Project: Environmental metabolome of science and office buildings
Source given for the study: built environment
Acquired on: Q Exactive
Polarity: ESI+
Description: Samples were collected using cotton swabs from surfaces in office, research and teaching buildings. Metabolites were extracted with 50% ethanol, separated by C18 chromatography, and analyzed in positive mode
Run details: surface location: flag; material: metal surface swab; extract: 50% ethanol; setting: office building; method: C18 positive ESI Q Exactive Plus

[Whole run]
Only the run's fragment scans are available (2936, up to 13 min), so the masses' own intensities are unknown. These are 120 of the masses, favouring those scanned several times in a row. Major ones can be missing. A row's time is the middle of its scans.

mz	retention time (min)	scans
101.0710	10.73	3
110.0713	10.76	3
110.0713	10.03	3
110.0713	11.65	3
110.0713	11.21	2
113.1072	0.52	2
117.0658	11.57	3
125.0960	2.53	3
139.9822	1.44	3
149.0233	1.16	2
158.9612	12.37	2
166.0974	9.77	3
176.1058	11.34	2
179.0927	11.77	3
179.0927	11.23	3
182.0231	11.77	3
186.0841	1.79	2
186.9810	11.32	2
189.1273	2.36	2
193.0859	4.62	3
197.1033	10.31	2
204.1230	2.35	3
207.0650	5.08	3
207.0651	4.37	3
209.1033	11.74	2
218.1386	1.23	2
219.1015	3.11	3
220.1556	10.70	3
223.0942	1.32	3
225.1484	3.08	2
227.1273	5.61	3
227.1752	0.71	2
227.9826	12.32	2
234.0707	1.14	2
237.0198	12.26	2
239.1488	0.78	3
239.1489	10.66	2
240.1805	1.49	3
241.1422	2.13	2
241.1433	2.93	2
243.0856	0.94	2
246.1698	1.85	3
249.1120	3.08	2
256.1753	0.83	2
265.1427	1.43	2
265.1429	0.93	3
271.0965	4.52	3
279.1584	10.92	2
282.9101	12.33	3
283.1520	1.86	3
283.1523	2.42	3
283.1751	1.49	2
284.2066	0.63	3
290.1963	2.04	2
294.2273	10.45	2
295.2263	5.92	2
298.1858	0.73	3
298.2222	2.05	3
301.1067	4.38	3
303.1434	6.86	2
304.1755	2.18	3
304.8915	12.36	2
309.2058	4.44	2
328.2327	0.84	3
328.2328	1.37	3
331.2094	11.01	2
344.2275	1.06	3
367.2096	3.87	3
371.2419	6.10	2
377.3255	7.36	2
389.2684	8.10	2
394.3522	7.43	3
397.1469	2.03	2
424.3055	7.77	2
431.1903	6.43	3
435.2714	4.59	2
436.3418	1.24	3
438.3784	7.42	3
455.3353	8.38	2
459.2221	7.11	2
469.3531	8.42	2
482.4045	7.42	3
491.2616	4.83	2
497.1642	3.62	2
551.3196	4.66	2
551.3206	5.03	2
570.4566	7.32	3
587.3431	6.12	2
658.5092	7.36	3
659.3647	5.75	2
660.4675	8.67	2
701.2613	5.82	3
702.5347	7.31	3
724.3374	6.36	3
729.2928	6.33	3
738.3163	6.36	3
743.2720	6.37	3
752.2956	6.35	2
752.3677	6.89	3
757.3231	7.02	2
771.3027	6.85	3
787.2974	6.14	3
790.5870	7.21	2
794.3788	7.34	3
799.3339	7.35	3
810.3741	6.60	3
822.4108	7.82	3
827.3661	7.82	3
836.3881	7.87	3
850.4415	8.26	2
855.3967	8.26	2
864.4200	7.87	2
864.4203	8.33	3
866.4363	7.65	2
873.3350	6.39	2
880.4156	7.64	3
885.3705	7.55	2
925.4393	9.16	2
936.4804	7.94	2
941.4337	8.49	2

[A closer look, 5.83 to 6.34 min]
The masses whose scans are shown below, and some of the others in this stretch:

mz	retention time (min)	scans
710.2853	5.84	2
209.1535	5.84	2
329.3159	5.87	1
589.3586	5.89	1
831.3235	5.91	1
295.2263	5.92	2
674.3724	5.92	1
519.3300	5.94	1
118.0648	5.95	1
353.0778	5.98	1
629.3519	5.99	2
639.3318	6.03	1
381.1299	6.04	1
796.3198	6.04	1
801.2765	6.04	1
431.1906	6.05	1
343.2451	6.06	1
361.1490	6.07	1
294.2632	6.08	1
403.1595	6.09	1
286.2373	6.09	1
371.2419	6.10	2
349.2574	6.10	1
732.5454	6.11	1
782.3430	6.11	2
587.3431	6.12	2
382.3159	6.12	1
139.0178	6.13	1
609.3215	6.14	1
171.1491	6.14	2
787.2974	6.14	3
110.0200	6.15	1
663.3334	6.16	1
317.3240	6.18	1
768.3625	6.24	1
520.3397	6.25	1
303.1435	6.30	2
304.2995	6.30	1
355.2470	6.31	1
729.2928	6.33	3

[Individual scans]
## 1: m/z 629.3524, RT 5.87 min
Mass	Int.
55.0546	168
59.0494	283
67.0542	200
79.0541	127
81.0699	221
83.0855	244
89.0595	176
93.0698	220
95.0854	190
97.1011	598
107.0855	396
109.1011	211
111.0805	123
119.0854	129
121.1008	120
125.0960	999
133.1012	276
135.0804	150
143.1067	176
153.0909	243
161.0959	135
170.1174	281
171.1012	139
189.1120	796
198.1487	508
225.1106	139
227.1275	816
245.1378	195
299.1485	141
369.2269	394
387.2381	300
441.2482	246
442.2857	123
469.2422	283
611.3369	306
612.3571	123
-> By mass alone: 171.1012 C9H15O3+, 170.1174 C9H16NO2+, 143.1067 C8H15O2+, 135.0804 C9H11O+, 133.1012 C10H13+, 125.0960 C8H13O+, 121.1008 C9H13+, 119.0854 C9H11+, 111.0805 C7H11O+, 109.1011 C8H13+, 107.0855 C8H11+, 97.1011 C7H13+, 95.0854 C7H11+, 93.0698 C7H9+, 89.0595 C4H9O2+, 83.0855 C6H11+, 81.0699 C6H9+, 79.0541 C6H7+, 67.0542 C5H7+, 59.0494 C3H7O+, 55.0546 C4H7+. Often a marker: 89.0595 (polyethylene glycol unit); isomers are possible. No formula scored well. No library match.

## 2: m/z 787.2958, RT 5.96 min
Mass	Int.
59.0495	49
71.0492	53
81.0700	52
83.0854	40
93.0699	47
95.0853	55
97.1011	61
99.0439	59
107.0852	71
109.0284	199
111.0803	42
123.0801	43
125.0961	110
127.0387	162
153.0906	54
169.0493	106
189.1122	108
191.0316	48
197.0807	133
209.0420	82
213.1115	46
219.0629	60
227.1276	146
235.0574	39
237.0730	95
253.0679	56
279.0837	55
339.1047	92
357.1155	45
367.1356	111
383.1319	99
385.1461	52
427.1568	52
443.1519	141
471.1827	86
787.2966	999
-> Best ion formula, uncertain: C34H52NaO19+. Another ion of the same compound would help confirm this. Confidence 0.50.
Peak assignments: 59.0495 C3H7O+; 71.0492 C4H7O+; 81.0700 C6H9+; 83.0854 C6H11+; 93.0699 C7H9+; 95.0853 C7H11+; 97.1011 C7H13+; 99.0439 C5H7O2+; 107.0852 C8H11+; 109.0284 C6H5O2+; 111.0803 C7H11O+; 123.0801 C8H11O+; 125.0961 C8H13O+; 127.0387 C6H7O3+; 153.0906 C9H13O2+; 169.0493 C8H9O4+; 189.1122 C9H17O4+; 191.0316 C8H8NaO4+; 197.0807 C10H13O4+; 209.0420 C8H10NaO5+; 213.1115 C11H17O4+; 219.0629 C10H12NaO4+; 227.1276 C12H19O4+; 235.0574 C10H12NaO5+; 237.0730 C10H14NaO5+; 253.0679 C10H14NaO6+; 279.0837 C12H16NaO6+; 339.1047 C14H20NaO8+; 357.1155 C14H22NaO9+; 367.1356 C16H24NaO8+; 383.1319 C16H24NaO9+; 385.1461 C16H26NaO9+; 427.1568 C18H28NaO10+; 443.1519 C18H28NaO11+; 471.1827 C20H32NaO11+; 787.2966 precursor

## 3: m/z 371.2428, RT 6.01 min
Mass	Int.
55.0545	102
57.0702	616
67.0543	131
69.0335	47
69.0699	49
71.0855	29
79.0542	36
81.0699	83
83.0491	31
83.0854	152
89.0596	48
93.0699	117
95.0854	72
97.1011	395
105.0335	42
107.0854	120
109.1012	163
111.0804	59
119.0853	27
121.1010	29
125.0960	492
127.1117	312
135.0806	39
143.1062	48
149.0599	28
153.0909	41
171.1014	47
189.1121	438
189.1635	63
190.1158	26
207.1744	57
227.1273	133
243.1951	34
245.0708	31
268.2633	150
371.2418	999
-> Best ion formula, uncertain: C20H35O6+. Confidence 0.88.
Peak assignments: 55.0545 C4H7+; 57.0702 C4H9+; 67.0543 C5H7+; 69.0335 C4H5O+; 69.0699 C5H9+; 71.0855 C5H11+; 79.0542 C6H7+; 81.0699 C6H9+; 83.0491 C5H7O+; 83.0854 C6H11+; 89.0596 C4H9O2+; 93.0699 C7H9+; 95.0854 C7H11+; 97.1011 C7H13+; 105.0335 C7H5O+; 107.0854 C8H11+; 109.1012 C8H13+; 111.0804 C7H11O+; 119.0853 C9H11+; 121.1010 C9H13+; 125.0960 C8H13O+; 127.1117 C8H15O+; 135.0806 C9H11O+; 143.1062 C8H15O2+; 149.0599 C9H9O2+; 153.0909 C9H13O2+; 171.1014 C9H15O3+; 189.1121 C9H17O4+; 189.1635 C14H21+; 207.1744 C14H23O+; 227.1273 C12H19O4+; 243.1951 C14H27O3+; 371.2418 precursor

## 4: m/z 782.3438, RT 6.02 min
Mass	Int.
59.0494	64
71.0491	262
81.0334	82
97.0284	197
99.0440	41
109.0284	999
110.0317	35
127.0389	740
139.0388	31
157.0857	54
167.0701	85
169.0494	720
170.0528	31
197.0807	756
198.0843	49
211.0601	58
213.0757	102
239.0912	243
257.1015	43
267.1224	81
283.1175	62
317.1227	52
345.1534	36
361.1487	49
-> Likely formula C34H52O19 ([M+NH4]+, ion C34H56NO19+). Confidence 0.99.
Peak assignments: 59.0494 C3H7O+; 71.0491 C4H7O+; 81.0334 C5H5O+; 97.0284 C5H5O2+; 99.0440 C5H7O2+; 109.0284 C6H5O2+; 127.0389 C6H7O3+; 157.0857 C8H13O3+; 167.0701 C9H11O3+; 169.0494 C8H9O4+; 197.0807 C10H13O4+; 211.0601 C10H11O5+; 213.0757 C10H13O5+; 239.0912 C12H15O5+; 257.1015 C12H17O6+; 267.1224 C14H19O5+; 283.1175 C14H19O6+; 317.1227 C14H21O8+; 361.1487 C16H25O9+

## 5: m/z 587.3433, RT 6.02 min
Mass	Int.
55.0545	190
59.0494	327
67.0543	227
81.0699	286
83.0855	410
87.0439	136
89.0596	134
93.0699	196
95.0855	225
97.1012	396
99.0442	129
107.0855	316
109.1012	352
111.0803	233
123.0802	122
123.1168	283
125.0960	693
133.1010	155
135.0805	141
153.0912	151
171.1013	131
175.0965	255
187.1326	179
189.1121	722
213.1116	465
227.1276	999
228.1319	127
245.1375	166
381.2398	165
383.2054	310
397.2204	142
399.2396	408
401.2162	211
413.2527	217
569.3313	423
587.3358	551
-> Mass differences fit H2O to 569.3313. Ranked ion formulas (unconfirmed): C30H51O11+, score 0.76; C31H47N4O7+, score 0.21. If C30H51O11+: assigned product ions: 569.3313 C30H49O10+, 413.2527 C22H37O7+, 401.2162 C20H33O8+, 383.2054 C20H31O7+, 245.1375 C12H21O5+, 227.1276 C12H19O4+, 213.1116 C11H17O4+, 189.1121 C9H17O4+, 187.1326 C10H19O3+, 175.0965 C8H15O4+, 171.1013 C9H15O3+, 153.0912 C9H13O2+, 135.0805 C9H11O+, 133.1010 C10H13+, 125.0960 C8H13O+, 123.1168 C9H15+, 123.0802 C8H11O+, 111.0803 C7H11O+, 109.1012 C8H13+, 107.0855 C8H11+, 99.0442 C5H7O2+, 97.1012 C7H13+, 95.0855 C7H11+, 93.0699 C7H9+, 89.0596 C4H9O2+, 87.0439 C4H7O2+, 83.0855 C6H11+, 81.0699 C6H9+, 67.0543 C5H7+, 59.0494 C3H7O+, 55.0545 C4H7+. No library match.

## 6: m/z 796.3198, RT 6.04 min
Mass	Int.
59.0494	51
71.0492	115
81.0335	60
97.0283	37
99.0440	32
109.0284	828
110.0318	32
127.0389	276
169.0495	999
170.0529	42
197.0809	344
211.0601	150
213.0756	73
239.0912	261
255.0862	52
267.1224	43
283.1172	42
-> By mass alone: 169.0495 C8H9O4+, 127.0389 C6H7O3+, 109.0284 C6H5O2+, 81.0335 C5H5O+, 71.0492 C4H7O+, 59.0494 C3H7O+. No formula scored well. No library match.

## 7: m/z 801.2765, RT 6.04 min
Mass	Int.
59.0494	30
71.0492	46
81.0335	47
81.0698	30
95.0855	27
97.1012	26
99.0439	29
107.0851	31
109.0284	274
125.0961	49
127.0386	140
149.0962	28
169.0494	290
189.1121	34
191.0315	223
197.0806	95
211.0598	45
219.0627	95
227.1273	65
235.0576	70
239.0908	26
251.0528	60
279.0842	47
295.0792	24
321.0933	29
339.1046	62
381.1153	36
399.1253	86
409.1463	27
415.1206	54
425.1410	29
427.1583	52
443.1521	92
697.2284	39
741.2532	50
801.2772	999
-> By mass alone: 169.0494 C8H9O4+, 149.0962 C10H13O+, 127.0386 C6H7O3+, 125.0961 C8H13O+, 109.0284 C6H5O2+, 107.0851 C8H11+, 99.0439 C5H7O2+, 97.1012 C7H13+, 95.0855 C7H11+, 81.0698 C6H9+, 81.0335 C5H5O+, 71.0492 C4H7O+, 59.0494 C3H7O+. No formula scored well. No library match.

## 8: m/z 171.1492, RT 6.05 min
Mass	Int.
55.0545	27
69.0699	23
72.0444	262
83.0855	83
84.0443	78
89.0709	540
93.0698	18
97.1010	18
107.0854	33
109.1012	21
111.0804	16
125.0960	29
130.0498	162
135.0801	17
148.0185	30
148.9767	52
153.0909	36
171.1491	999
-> Likely formula C9H18N2O ([M+H]+, ion C9H19N2O+). Confidence 0.91.
Possible structures for C9H18N2O [M+H]+ (probability): 3-Cyclohexyl-1,1-dimethylurea, CN(C)C(=O)NC1CCCCC1, p=0.14; other, p=0.86
Peak assignments: 55.0545 C4H7+; 69.0699 C5H9+; 72.0444 C3H6NO+ (C6H13N lost); 83.0855 C6H11+ (C3H8N2O lost); 84.0443 C4H6NO+ (C5H13N lost); 89.0709 C3H9N2O+ (C6H10 lost); 107.0854 C8H11+; 125.0960 C8H13O+ (CH6N2 lost); 171.1491 precursor

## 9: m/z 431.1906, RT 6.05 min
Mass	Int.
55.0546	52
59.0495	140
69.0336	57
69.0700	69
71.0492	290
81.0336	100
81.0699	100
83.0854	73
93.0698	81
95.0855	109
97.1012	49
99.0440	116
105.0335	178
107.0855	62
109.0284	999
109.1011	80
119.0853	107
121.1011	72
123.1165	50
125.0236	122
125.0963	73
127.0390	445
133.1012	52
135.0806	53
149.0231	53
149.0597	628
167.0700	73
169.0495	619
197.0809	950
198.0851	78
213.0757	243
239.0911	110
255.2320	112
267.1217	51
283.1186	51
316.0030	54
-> Best ion formula, uncertain: C20H31O10+. Confidence 0.78.
Peak assignments: 55.0546 C4H7+; 59.0495 C3H7O+; 69.0336 C4H5O+; 69.0700 C5H9+; 71.0492 C4H7O+; 81.0336 C5H5O+; 81.0699 C6H9+; 83.0854 C6H11+; 93.0698 C7H9+; 95.0855 C7H11+; 97.1012 C7H13+; 99.0440 C5H7O2+; 105.0335 C7H5O+; 107.0855 C8H11+; 109.0284 C6H5O2+; 109.1011 C8H13+; 119.0853 C9H11+; 121.1011 C9H13+; 123.1165 C9H15+; 125.0236 C6H5O3+; 125.0963 C8H13O+; 127.0390 C6H7O3+; 133.1012 C10H13+; 135.0806 C9H11O+; 149.0231 C8H5O3+; 149.0597 C9H9O2+; 167.0700 C9H11O3+; 169.0495 C8H9O4+; 197.0809 C10H13O4+; 213.0757 C10H13O5+; 239.0911 C12H15O5+; 267.1217 C14H19O5+

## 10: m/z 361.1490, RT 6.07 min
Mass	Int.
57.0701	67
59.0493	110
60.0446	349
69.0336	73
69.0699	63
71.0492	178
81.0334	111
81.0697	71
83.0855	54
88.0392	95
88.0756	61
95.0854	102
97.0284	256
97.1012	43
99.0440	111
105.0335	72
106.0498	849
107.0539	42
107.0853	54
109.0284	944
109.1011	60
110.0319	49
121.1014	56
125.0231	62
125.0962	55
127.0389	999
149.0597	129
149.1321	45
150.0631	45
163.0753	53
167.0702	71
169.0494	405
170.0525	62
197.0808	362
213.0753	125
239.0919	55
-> Likely formula C16H24O9 ([M+H]+, ion C16H25O9+). Confidence 0.91.
Peak assignments: 57.0701 C4H9+; 59.0493 C3H7O+; 69.0336 C4H5O+; 69.0699 C5H9+; 71.0492 C4H7O+; 81.0334 C5H5O+; 81.0697 C6H9+; 83.0855 C6H11+; 95.0854 C7H11+; 97.0284 C5H5O2+; 97.1012 C7H13+; 99.0440 C5H7O2+; 105.0335 C7H5O+; 107.0853 C8H11+; 109.0284 C6H5O2+; 109.1011 C8H13+; 121.1014 C9H13+; 125.0231 C6H5O3+; 125.0962 C8H13O+; 127.0389 C6H7O3+; 149.0597 C9H9O2+; 149.1321 C11H17+; 163.0753 C10H11O2+; 167.0702 C9H11O3+; 169.0494 C8H9O4+; 197.0808 C10H13O4+; 213.0753 C10H13O5+; 239.0919 C12H15O5+

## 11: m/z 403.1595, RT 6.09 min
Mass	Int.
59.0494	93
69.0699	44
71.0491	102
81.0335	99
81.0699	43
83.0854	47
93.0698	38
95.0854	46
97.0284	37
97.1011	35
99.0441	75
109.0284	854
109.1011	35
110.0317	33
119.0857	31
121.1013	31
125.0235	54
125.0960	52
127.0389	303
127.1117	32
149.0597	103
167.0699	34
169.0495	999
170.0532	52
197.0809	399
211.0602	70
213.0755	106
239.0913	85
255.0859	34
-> Likely formula C18H26O10 ([M+H]+, ion C18H27O10+). Confidence 0.85.
Peak assignments: 59.0494 C3H7O+; 69.0699 C5H9+; 71.0491 C4H7O+; 81.0335 C5H5O+; 81.0699 C6H9+; 83.0854 C6H11+; 95.0854 C7H11+; 99.0441 C5H7O2+; 109.0284 C6H5O2+; 125.0235 C6H5O3+; 125.0960 C8H13O+; 127.0389 C6H7O3+; 149.0597 C9H9O2+; 169.0495 C8H9O4+; 197.0809 C10H13O4+; 211.0602 C10H11O5+; 213.0755 C10H13O5+; 239.0913 C12H15O5+

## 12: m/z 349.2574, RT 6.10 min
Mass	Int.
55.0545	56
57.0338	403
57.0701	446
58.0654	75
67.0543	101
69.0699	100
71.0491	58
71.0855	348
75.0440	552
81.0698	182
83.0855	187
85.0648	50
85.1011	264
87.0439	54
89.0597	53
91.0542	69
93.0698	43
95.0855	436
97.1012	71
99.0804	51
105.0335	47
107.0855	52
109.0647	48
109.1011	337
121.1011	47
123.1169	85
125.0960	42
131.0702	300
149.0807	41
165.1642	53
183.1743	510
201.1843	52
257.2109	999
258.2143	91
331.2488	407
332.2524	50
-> Likely formula C18H36O6 ([M+H]+, ion C18H37O6+). Confidence 0.75. Class: Glycerolipids.
Possible structures for C18H36O6 [M+H]+ (probability): [3-(2,3-dihydroxypropoxy)-2-hydroxypropyl] dodecanoate, CCCCCCCCCCCC(=O)OCC(O)COCC(O)CO, p=0.21; CCCCCCCCCCCC(=O)OCC(O)COC(CO)CO, p=0.18; [2-(2,3-dihydroxypropoxy)-3-hydroxypropyl] dodecanoate, CCCCCCCCCCCC(=O)OCC(CO)OCC(O)CO, p=0.06; other, p=0.55
Peak assignments: 55.0545 C4H7+; 57.0338 C3H5O+; 57.0701 C4H9+; 67.0543 C5H7+; 69.0699 C5H9+; 71.0491 C4H7O+; 71.0855 C5H11+; 75.0440 C3H7O2+; 81.0698 C6H9+; 83.0855 C6H11+; 85.0648 C5H9O+; 85.1011 C6H13+; 87.0439 C4H7O2+; 89.0597 C4H9O2+; 91.0542 C7H7+; 93.0698 C7H9+; 95.0855 C7H11+; 97.1012 C7H13+; 99.0804 C6H11O+; 105.0335 C7H5O+; 107.0855 C8H11+; 109.0647 C7H9O+; 109.1011 C8H13+; 121.1011 C9H13+; 123.1169 C9H15+; 125.0960 C8H13O+; 131.0702 C6H11O3+; 149.0807 C6H13O4+; 165.1642 C12H21+; 183.1743 C12H23O+; 201.1843 C12H25O2+; 257.2109 C15H29O3+ (C3H8O3 lost); 331.2488 C18H35O5+ (H2O lost)

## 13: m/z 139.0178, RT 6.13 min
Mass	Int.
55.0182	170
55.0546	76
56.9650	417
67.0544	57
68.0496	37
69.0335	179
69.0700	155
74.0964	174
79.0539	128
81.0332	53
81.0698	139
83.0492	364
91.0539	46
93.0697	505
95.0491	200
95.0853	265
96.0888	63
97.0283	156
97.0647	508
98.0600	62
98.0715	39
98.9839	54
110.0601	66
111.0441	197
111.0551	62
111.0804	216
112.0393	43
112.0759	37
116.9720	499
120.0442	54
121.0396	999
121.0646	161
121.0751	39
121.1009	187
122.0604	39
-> By mass alone: 55.0546 C4H7+. No formula scored well. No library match.

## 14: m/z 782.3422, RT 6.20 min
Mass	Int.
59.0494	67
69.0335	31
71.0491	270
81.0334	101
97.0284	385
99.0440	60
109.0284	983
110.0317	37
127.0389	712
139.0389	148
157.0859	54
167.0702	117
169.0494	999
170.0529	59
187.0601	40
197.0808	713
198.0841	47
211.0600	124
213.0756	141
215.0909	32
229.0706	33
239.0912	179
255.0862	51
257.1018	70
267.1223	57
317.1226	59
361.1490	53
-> Likely formula C34H52O19 ([M+NH4]+, ion C34H56NO19+). Confidence 0.99.
Peak assignments: 59.0494 C3H7O+; 71.0491 C4H7O+; 81.0334 C5H5O+; 97.0284 C5H5O2+; 99.0440 C5H7O2+; 109.0284 C6H5O2+; 127.0389 C6H7O3+; 139.0389 C7H7O3+; 157.0859 C8H13O3+; 167.0702 C9H11O3+; 169.0494 C8H9O4+; 197.0808 C10H13O4+; 211.0600 C10H11O5+; 213.0756 C10H13O5+; 239.0912 C12H15O5+; 255.0862 C12H15O6+; 257.1018 C12H17O6+; 267.1223 C14H19O5+; 317.1226 C14H21O8+; 361.1490 C16H25O9+

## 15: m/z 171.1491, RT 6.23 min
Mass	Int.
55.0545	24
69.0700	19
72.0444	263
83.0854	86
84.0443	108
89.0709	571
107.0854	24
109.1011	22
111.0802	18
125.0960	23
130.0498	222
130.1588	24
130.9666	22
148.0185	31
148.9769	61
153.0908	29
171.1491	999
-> Likely formula C9H18N2O ([M+H]+, ion C9H19N2O+). Confidence 0.92.
Possible structures for C9H18N2O [M+H]+ (probability): 3-Cyclohexyl-1,1-dimethylurea, CN(C)C(=O)NC1CCCCC1, p=0.14; other, p=0.86
Peak assignments: 55.0545 C4H7+; 72.0444 C3H6NO+ (C6H13N lost); 83.0854 C6H11+ (C3H8N2O lost); 84.0443 C4H6NO+ (C5H13N lost); 89.0709 C3H9N2O+ (C6H10 lost); 107.0854 C8H11+; 171.1491 precursor

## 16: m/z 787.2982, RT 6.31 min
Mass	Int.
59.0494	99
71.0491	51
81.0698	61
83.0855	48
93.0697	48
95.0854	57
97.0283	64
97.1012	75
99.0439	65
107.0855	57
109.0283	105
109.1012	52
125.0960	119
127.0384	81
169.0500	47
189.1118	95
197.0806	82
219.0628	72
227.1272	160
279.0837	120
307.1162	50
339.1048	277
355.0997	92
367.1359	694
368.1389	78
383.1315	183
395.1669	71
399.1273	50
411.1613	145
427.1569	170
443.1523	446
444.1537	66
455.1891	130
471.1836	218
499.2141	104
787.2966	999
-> This mass peaks at the same time as that of scan 4, and together they fit one molecule, C34H52O19, as [M+NH4]+ there and [M+Na]+ here. From this scan alone: By mass alone: 125.0960 C8H13O+, 109.1012 C8H13+, 109.0283 C6H5O2+, 107.0855 C8H11+, 99.0439 C5H7O2+, 97.1012 C7H13+, 97.0283 C5H5O2+, 95.0854 C7H11+, 93.0697 C7H9+, 83.0855 C6H11+, 81.0698 C6H9+, 71.0491 C4H7O+, 59.0494 C3H7O+. No formula scored well. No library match.

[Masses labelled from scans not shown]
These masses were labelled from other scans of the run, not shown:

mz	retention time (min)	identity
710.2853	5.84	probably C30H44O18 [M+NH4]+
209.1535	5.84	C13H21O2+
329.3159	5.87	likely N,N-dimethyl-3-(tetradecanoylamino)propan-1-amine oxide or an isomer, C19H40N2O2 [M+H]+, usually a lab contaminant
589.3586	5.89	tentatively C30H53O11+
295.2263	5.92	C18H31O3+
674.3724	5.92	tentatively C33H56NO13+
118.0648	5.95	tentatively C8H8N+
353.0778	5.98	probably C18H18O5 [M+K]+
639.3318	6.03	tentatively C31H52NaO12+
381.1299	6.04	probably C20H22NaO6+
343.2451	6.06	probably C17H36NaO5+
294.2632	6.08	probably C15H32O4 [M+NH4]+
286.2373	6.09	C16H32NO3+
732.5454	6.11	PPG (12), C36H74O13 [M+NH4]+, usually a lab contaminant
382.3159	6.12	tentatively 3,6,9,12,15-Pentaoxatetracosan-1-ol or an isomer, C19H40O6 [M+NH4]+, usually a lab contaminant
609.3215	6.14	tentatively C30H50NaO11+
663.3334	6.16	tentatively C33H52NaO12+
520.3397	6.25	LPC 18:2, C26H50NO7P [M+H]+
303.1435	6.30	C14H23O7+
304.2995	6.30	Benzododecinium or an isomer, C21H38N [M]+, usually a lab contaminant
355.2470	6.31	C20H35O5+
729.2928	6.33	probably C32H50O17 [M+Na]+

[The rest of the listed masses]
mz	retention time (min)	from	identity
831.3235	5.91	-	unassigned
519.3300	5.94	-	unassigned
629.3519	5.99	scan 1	unassigned
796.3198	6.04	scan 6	unassigned
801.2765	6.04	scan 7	unassigned
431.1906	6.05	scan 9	tentatively C20H31O10+
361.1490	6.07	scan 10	probably C16H24O9 [M+H]+
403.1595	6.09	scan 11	probably C18H26O10 [M+H]+
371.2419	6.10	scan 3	tentatively C20H35O6+
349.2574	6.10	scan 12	probably C18H36O6 [M+H]+
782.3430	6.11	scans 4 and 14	probably C34H52O19 [M+NH4]+
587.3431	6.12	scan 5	unassigned
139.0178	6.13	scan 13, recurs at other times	unassigned (perhaps background, or a peak's tail)
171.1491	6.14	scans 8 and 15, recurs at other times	probably C9H18N2O [M+H]+ (perhaps background, or a peak's tail)
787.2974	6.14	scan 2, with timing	probably [M+Na]+ of the molecule that gives 782.3430 (C34H52O19)
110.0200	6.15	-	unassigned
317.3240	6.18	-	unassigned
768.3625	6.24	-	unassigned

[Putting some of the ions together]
- At 6.11 min, 2 masses probably come from one molecule, C34H52O19: 782.3430 [M+NH4]+ and 787.2974 [M+Na]+.